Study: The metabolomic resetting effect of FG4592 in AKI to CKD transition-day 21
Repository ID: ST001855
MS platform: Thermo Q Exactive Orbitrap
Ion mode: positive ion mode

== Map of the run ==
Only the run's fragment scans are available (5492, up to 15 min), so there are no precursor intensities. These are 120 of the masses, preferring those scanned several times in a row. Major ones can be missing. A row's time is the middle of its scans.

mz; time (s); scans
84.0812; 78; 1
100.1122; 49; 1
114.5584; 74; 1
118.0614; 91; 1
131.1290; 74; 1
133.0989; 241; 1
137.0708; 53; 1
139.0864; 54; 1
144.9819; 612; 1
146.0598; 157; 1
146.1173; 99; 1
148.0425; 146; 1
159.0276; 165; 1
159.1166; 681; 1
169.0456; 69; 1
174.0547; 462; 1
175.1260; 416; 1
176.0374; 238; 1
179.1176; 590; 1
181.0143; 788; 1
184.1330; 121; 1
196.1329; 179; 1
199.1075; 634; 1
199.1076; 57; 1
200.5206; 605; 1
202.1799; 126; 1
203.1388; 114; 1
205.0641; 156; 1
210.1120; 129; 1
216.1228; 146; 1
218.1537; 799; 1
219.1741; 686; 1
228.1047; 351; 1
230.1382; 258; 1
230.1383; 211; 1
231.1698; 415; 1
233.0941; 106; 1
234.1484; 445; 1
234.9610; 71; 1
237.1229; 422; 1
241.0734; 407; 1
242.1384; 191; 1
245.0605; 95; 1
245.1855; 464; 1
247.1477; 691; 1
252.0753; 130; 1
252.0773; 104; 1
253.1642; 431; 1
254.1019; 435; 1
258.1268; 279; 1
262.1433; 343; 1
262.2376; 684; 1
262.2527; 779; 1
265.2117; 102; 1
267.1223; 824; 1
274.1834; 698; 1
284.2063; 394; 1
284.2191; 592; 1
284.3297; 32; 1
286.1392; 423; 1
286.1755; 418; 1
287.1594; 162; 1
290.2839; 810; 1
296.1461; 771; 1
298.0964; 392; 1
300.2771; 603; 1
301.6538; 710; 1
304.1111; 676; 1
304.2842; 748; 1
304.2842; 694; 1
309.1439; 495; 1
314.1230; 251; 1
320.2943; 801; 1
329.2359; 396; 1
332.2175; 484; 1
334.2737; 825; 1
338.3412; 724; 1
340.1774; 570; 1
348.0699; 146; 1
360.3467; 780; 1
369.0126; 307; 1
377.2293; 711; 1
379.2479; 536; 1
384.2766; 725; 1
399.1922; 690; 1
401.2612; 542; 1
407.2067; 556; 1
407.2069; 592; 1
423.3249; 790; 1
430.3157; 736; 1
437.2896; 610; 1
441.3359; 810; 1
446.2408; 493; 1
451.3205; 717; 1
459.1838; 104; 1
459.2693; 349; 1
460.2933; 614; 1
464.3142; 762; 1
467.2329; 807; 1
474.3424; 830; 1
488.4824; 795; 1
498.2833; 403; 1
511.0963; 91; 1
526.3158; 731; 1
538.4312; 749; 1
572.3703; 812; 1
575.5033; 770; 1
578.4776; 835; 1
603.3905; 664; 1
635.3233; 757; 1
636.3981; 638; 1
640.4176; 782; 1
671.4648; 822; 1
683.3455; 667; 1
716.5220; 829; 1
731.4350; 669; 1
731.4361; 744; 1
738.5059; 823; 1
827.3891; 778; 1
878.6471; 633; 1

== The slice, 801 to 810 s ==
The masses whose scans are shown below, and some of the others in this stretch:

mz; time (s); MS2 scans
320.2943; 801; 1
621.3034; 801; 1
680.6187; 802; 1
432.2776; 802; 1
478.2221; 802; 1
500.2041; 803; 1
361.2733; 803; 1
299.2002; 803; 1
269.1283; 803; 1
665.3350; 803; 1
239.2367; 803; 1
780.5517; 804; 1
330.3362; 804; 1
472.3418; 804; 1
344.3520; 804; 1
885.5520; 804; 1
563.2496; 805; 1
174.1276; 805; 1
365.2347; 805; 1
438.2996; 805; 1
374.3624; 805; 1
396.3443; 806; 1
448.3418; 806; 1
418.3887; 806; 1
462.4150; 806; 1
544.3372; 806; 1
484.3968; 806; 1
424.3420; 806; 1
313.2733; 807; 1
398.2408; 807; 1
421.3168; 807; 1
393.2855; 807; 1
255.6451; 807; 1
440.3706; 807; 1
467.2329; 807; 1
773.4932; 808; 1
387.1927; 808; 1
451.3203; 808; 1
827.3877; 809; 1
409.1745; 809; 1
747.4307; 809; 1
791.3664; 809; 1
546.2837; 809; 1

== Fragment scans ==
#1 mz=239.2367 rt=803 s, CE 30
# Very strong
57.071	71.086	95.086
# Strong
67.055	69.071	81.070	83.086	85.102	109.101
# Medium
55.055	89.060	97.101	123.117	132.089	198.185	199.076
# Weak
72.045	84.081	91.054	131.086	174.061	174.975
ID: Ion formula C16H31O+; adduct and structure open. Estimated probability 1.00. Likely class: Fatty Acyls.
Peak assignments:
  55.055: C4H7+
  57.071: C4H9+
  67.055: C5H7+
  69.071: C5H9+
  71.086: C5H11+
  81.070: C6H9+
  83.086: C6H11+
  85.102: C6H13+
  95.086: C7H11+
  97.101: C7H13+
  109.101: C8H13+
  123.117: C9H15+

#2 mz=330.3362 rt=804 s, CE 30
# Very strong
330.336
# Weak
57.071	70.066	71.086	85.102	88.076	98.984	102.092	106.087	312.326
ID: Ion formula C20H44NO2+; adduct and structure open. Estimated probability 1.00.
Peak assignments:
  57.071: C4H9+
  71.086: C5H11+
  85.102: C6H13+
  312.326: C20H42NO+ loss of H2O
  330.336: C20H44NO2+ (precursor)

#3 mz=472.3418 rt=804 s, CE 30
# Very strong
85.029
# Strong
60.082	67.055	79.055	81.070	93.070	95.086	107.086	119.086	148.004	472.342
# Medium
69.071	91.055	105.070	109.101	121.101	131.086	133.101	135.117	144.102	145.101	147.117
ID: Ion formula C29H46NO4+; adduct and structure open. Estimated probability 1.00. Likely class: Fatty Acyls.
Peak assignments:
  60.082: C3H10N+
  67.055: C5H7+
  69.071: C5H9+
  79.055: C6H7+
  81.070: C6H9+
  85.029: C4H5O2+
  91.055: C7H7+
  93.070: C7H9+
  95.086: C7H11+
  105.070: C8H9+
  107.086: C8H11+
  109.101: C8H13+
  119.086: C9H11+
  121.101: C9H13+
  131.086: C10H11+
  133.101: C10H13+
  135.117: C10H15+
  144.102: C7H14NO2+
  145.101: C11H13+
  147.117: C11H15+
  472.342: C29H46NO4+ (precursor)

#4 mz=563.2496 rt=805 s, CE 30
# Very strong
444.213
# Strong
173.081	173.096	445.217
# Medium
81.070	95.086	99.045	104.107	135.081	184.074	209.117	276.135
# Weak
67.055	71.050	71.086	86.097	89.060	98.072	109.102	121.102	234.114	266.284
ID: Fragments with one fitting formula: 135.081 C9H11O+, 104.107 C5H14NO+, 99.045 C5H7O2+, 95.086 C7H11+, 81.070 C6H9+. Tentative formulas, best first: C30H35N4O7+, score 0.17.

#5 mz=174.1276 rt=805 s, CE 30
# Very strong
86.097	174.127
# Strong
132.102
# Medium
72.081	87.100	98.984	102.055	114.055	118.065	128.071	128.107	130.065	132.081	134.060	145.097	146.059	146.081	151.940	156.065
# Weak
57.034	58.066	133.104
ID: Ion formula probably C12H16N+. Estimated probability 0.56.
Peak assignments:
  58.066: C3H8N+
  72.081: C4H10N+
  86.097: C5H12N+ loss of C7H4
  118.065: C8H8N+ loss of C4H8
  130.065: C9H8N+ loss of C3H8
  132.081: C9H10N+ loss of C3H6
  174.127: C12H16N+ (precursor)
Possible structures for C12H15N [M+H]+ (probability):
  3-(2-methylpropyl)-1H-indole, CC(C)Cc1c[nH]c2ccccc12: 0.13
  3-butyl-1H-indole, CCCCc1c[nH]c2ccccc12: 0.06
  not listed: 0.81

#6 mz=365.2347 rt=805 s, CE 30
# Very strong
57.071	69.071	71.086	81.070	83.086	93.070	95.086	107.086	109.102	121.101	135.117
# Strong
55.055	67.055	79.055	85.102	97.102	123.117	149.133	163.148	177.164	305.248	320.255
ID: Fragments with one fitting formula: 163.148 C12H19+, 149.133 C11H17+, 135.117 C10H15+, 123.117 C9H15+, 121.101 C9H13+, 109.102 C8H13+, 107.086 C8H11+, 97.102 C7H13+, 95.086 C7H11+, 93.070 C7H9+, 85.102 C6H13+, 83.086 C6H11+, 81.070 C6H9+, 79.055 C6H7+, 71.086 C5H11+, 69.071 C5H9+, 67.055 C5H7+. Tentative formulas, best first: C18H37O5S+, score 0.15.

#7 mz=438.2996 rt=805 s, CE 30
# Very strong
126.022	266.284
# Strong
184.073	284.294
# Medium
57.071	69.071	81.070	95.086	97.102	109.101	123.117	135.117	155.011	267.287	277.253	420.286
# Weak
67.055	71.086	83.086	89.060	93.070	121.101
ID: Ion formula C21H45NO6P+; adduct and structure open. Estimated probability 0.99. Likely class: Glycerophospholipids.
Peak assignments:
  57.071: C4H9+
  69.071: C5H9+
  81.070: C6H9+
  95.086: C7H11+
  97.102: C7H13+
  109.101: C8H13+
  123.117: C9H15+
  135.117: C10H15+
  155.011: C3H8O5P+
  184.073: C5H15NO4P+
  266.284: C18H36N+
  277.253: C19H33O+
  284.294: C18H38NO+

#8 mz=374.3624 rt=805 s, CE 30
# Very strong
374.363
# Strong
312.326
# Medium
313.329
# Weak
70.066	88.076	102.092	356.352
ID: [M+H]+ of C22H47NO3; a weak lead is 2-[hexadecyl-[2-(2-hydroxyethoxy)ethyl]amino]ethanol, CCCCCCCCCCCCCCCCN(CCO)CCOCCO or something close to it. Estimated probability 0.60.
Peak assignments:
  88.076: C4H10NO+
  312.326: C20H42NO+ loss of C2H6O2
  374.363: C22H48NO3+ (precursor)

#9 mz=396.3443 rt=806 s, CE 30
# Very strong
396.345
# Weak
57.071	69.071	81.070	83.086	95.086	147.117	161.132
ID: Appears at about the same time as scan 8, and together they fit one molecule, C22H47NO3, as [M+H]+ there and [M+Na]+ here. That would make the ion C22H47NNaO3+.
Peak assignments:
  57.071: C4H9+
  69.071: C5H9+
  81.070: C6H9+
  83.086: C6H11+
  95.086: C7H11+
  147.117: C11H15+
  161.132: C12H17+
  396.345: C22H47NNaO3+ (precursor)

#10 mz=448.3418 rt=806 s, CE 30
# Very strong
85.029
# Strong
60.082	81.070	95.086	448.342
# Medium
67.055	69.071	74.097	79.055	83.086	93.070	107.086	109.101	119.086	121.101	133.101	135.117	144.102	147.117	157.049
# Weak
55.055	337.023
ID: C27H45NO4, seen as [M+H]+: CAR 20:4. Class: acylcarnitine.
Peak assignments:
  55.055: C4H7+
  60.082: C3H10N+
  67.055: C5H7+
  69.071: C5H9+
  79.055: C6H7+
  81.070: C6H9+
  83.086: C6H11+
  85.029: C4H5O2+
  93.070: C7H9+
  95.086: C7H11+
  107.086: C8H11+
  109.101: C8H13+
  119.086: C9H11+
  121.101: C9H13+
  133.101: C10H13+
  135.117: C10H15+
  144.102: C7H14NO2+
  147.117: C11H15+
  157.049: C7H9O4+
  448.342: C27H46NO4+ (precursor)

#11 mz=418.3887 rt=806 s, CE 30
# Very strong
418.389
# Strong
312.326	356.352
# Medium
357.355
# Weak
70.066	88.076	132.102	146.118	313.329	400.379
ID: [M+H]+ of C24H51NO4; a weak lead is CCCCCCCCCCCCCCCCN(CCOCCO)CCOCCO or something close to it. Estimated probability 0.66.
Peak assignments:
  312.326: C20H42NO+
  356.352: C22H46NO2+ loss of C2H6O2
  400.379: C24H50NO3+ loss of H2O
  418.389: C24H52NO4+ (precursor)

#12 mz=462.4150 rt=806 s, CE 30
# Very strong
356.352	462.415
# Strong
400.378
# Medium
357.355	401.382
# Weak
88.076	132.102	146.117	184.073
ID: Ion formula probably C26H56NO5+. Estimated probability 0.84.
Peak assignments:
  356.352: C22H46NO2+
  400.378: C24H50NO3+ loss of C2H6O2
  462.415: C26H56NO5+ (precursor)

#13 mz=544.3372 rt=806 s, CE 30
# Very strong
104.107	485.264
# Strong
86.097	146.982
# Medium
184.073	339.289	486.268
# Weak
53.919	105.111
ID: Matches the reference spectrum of LPC 18:1: C26H52NO7P, ion [M+Na]+. Belongs to lysophosphatidylcholine.
Peak assignments:
  86.097: C5H12N+
  104.107: C5H14NO+
  146.982: C2H5NaO4P+
  339.289: C21H39O3+
  485.264: C23H43NaO7P+ loss of C3H9N

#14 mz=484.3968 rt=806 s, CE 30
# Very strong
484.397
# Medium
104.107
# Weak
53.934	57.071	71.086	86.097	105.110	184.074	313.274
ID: Fragments with one fitting formula: 104.107 C5H14NO+, 86.097 C5H12N+, 71.086 C5H11+. Often a marker: 104.107 (choline); isomers are possible. Tentative formulas, best first: C26H55NNaO5+, score 0.12.

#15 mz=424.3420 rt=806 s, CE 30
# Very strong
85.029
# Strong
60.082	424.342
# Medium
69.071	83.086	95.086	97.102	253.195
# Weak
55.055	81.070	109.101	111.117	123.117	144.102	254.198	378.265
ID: Ion formula C25H46NO4+; adduct and structure open. Estimated probability 1.00. Likely class: Fatty Acyls.
Peak assignments:
  60.082: C3H10N+
  69.071: C5H9+
  83.086: C6H11+
  85.029: C4H5O2+
  95.086: C7H11+
  97.102: C7H13+
  424.342: C25H46NO4+ (precursor)

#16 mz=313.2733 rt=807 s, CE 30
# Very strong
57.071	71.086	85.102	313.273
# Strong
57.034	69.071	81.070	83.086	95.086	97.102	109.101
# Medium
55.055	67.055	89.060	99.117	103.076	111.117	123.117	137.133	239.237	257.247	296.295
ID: Lipid MG 16:0 (C19H38O4, [M+H-H2O]+); chains and positions are not fixed. Estimated probability 0.92.
Peak assignments:
  55.055: C4H7+
  57.034: C3H5O+
  57.071: C4H9+
  67.055: C5H7+
  69.071: C5H9+
  71.086: C5H11+
  81.070: C6H9+
  83.086: C6H11+
  85.102: C6H13+
  95.086: C7H11+
  97.102: C7H13+
  99.117: C7H15+
  103.076: C5H11O2+
  109.101: C8H13+
  111.117: C8H15+
  123.117: C9H15+
  137.133: C10H17+
  239.237: C16H31O+ loss of C3H6O2
  257.247: C16H33O2+ loss of C3H4O
  313.273: C19H37O3+ (precursor)

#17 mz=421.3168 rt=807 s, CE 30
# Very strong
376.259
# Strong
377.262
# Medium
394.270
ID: Ion formula probably C23H41N4O3+. Estimated probability 0.51.
Peak assignments:
  376.259: C21H34N3O3+ loss of C2H7N

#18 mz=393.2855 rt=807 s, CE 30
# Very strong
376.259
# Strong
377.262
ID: Ion formula probably C21H37N4O3+. Estimated probability 0.68.
Peak assignments:
  376.259: C21H34N3O3+ loss of NH3

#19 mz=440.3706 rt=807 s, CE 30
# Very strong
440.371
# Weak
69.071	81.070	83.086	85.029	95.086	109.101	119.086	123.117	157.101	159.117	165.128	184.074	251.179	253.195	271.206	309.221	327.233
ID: Appears at about the same time as scan 11, and together they fit one molecule, C24H51NO4, as [M+H]+ there and [M+Na]+ here. That would make the ion C24H51NNaO4+.

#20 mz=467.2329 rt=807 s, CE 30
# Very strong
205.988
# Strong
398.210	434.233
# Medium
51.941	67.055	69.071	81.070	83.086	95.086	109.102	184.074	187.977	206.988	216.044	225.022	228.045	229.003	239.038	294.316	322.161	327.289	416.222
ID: Fragments with one fitting formula: 109.102 C8H13+, 95.086 C7H11+, 83.086 C6H11+, 81.070 C6H9+, 69.071 C5H9+, 67.055 C5H7+.

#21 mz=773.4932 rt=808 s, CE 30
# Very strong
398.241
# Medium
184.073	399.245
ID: [2M+Na]+ of C21H33N3O3; best candidate, uncertain: CC(C)(C)C(=O)Nc1cc(NC(=O)C(C)(C)C)cc(NC(=O)C(C)(C)C)c1. Another ion of the same compound would help confirm this. Estimated probability 0.53.

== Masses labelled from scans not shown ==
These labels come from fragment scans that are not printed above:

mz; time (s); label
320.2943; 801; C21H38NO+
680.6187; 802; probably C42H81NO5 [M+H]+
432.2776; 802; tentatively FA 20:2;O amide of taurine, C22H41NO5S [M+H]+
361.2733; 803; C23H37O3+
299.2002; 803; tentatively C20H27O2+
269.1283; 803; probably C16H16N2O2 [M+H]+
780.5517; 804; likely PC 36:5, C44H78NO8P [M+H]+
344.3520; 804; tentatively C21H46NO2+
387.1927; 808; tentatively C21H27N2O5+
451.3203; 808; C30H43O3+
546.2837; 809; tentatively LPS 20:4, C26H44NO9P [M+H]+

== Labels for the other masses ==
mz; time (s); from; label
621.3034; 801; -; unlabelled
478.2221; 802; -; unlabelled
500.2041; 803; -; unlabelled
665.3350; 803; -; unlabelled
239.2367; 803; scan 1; C16H31O+
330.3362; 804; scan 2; C20H44NO2+
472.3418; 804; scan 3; C29H46NO4+
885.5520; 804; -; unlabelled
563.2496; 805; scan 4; unlabelled
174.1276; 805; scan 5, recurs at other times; tentatively C12H16N+ (perhaps background, or a peak's tail)
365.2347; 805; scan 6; unlabelled
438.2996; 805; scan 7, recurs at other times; C21H45NO6P+ (perhaps background, or a peak's tail)
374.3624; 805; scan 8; tentatively 2-[hexadecyl-[2-(2-hydroxyethoxy)ethyl]amino]ethanol or an isomer, C22H47NO3 [M+H]+, usually a lab contaminant
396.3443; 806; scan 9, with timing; probably [M+Na]+ of the molecule that gives 374.3624 (C22H47NO3), usually a lab contaminant
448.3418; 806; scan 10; putatively CAR 20:4, C27H45NO4 [M+H]+
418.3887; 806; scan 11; tentatively CCCCCCCCCCCCCCCCN(CCOCCO)CCOCCO or an isomer, C24H51NO4 [M+H]+, usually a lab contaminant
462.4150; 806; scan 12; tentatively C26H56NO5+
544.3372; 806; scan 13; putatively LPC 18:1, C26H52NO7P [M+Na]+
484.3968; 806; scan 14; unlabelled
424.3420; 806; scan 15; C25H46NO4+
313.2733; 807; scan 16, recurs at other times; MG 16:0, C19H38O4 [M+H-H2O]+ (perhaps background, or a peak's tail)
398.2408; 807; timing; probably [M+Na]+ of the molecule that gives 773.4932 (C21H33N3O3), usually a lab contaminant
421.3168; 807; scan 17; tentatively C23H41N4O3+
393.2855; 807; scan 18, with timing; probably [M+NH4]+ of the molecule that gives 773.4932 (C21H33N3O3), usually a lab contaminant
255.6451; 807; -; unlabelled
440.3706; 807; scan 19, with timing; probably [M+Na]+ of the molecule that gives 418.3887 (tentatively CCCCCCCCCCCCCCCCN(CCOCCO)CCOCCO or an isomer), usually a lab contaminant
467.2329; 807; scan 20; unlabelled
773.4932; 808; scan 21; tentatively CC(C)(C)C(=O)Nc1cc(NC(=O)C(C)(C)C)cc(NC(=O)C(C)(C)C)c1, C21H33N3O3 [2M+Na]+, usually a lab contaminant
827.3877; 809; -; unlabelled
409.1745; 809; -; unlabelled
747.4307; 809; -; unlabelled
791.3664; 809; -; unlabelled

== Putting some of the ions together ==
- At 805 s, 2 masses probably come from one molecule, tentatively 2-[hexadecyl-[2-(2-hydroxyethoxy)ethyl]amino]ethanol or an isomer (C22H47NO3), usually a lab contaminant: 374.3624 [M+H]+ and 396.3443 [M+Na]+.
- At 806 s, 2 masses probably come from one molecule, tentatively CCCCCCCCCCCCCCCCN(CCOCCO)CCOCCO or an isomer (C24H51NO4), usually a lab contaminant: 418.3887 [M+H]+ and 440.3706 [M+Na]+.
- At 808 s, 3 masses probably come from one molecule, tentatively CC(C)(C)C(=O)Nc1cc(NC(=O)C(C)(C)C)cc(NC(=O)C(C)(C)C)c1 (C21H33N3O3), usually a lab contaminant: 773.4932 [2M+Na]+, 398.2408 [M+Na]+ and 393.2855 [M+NH4]+.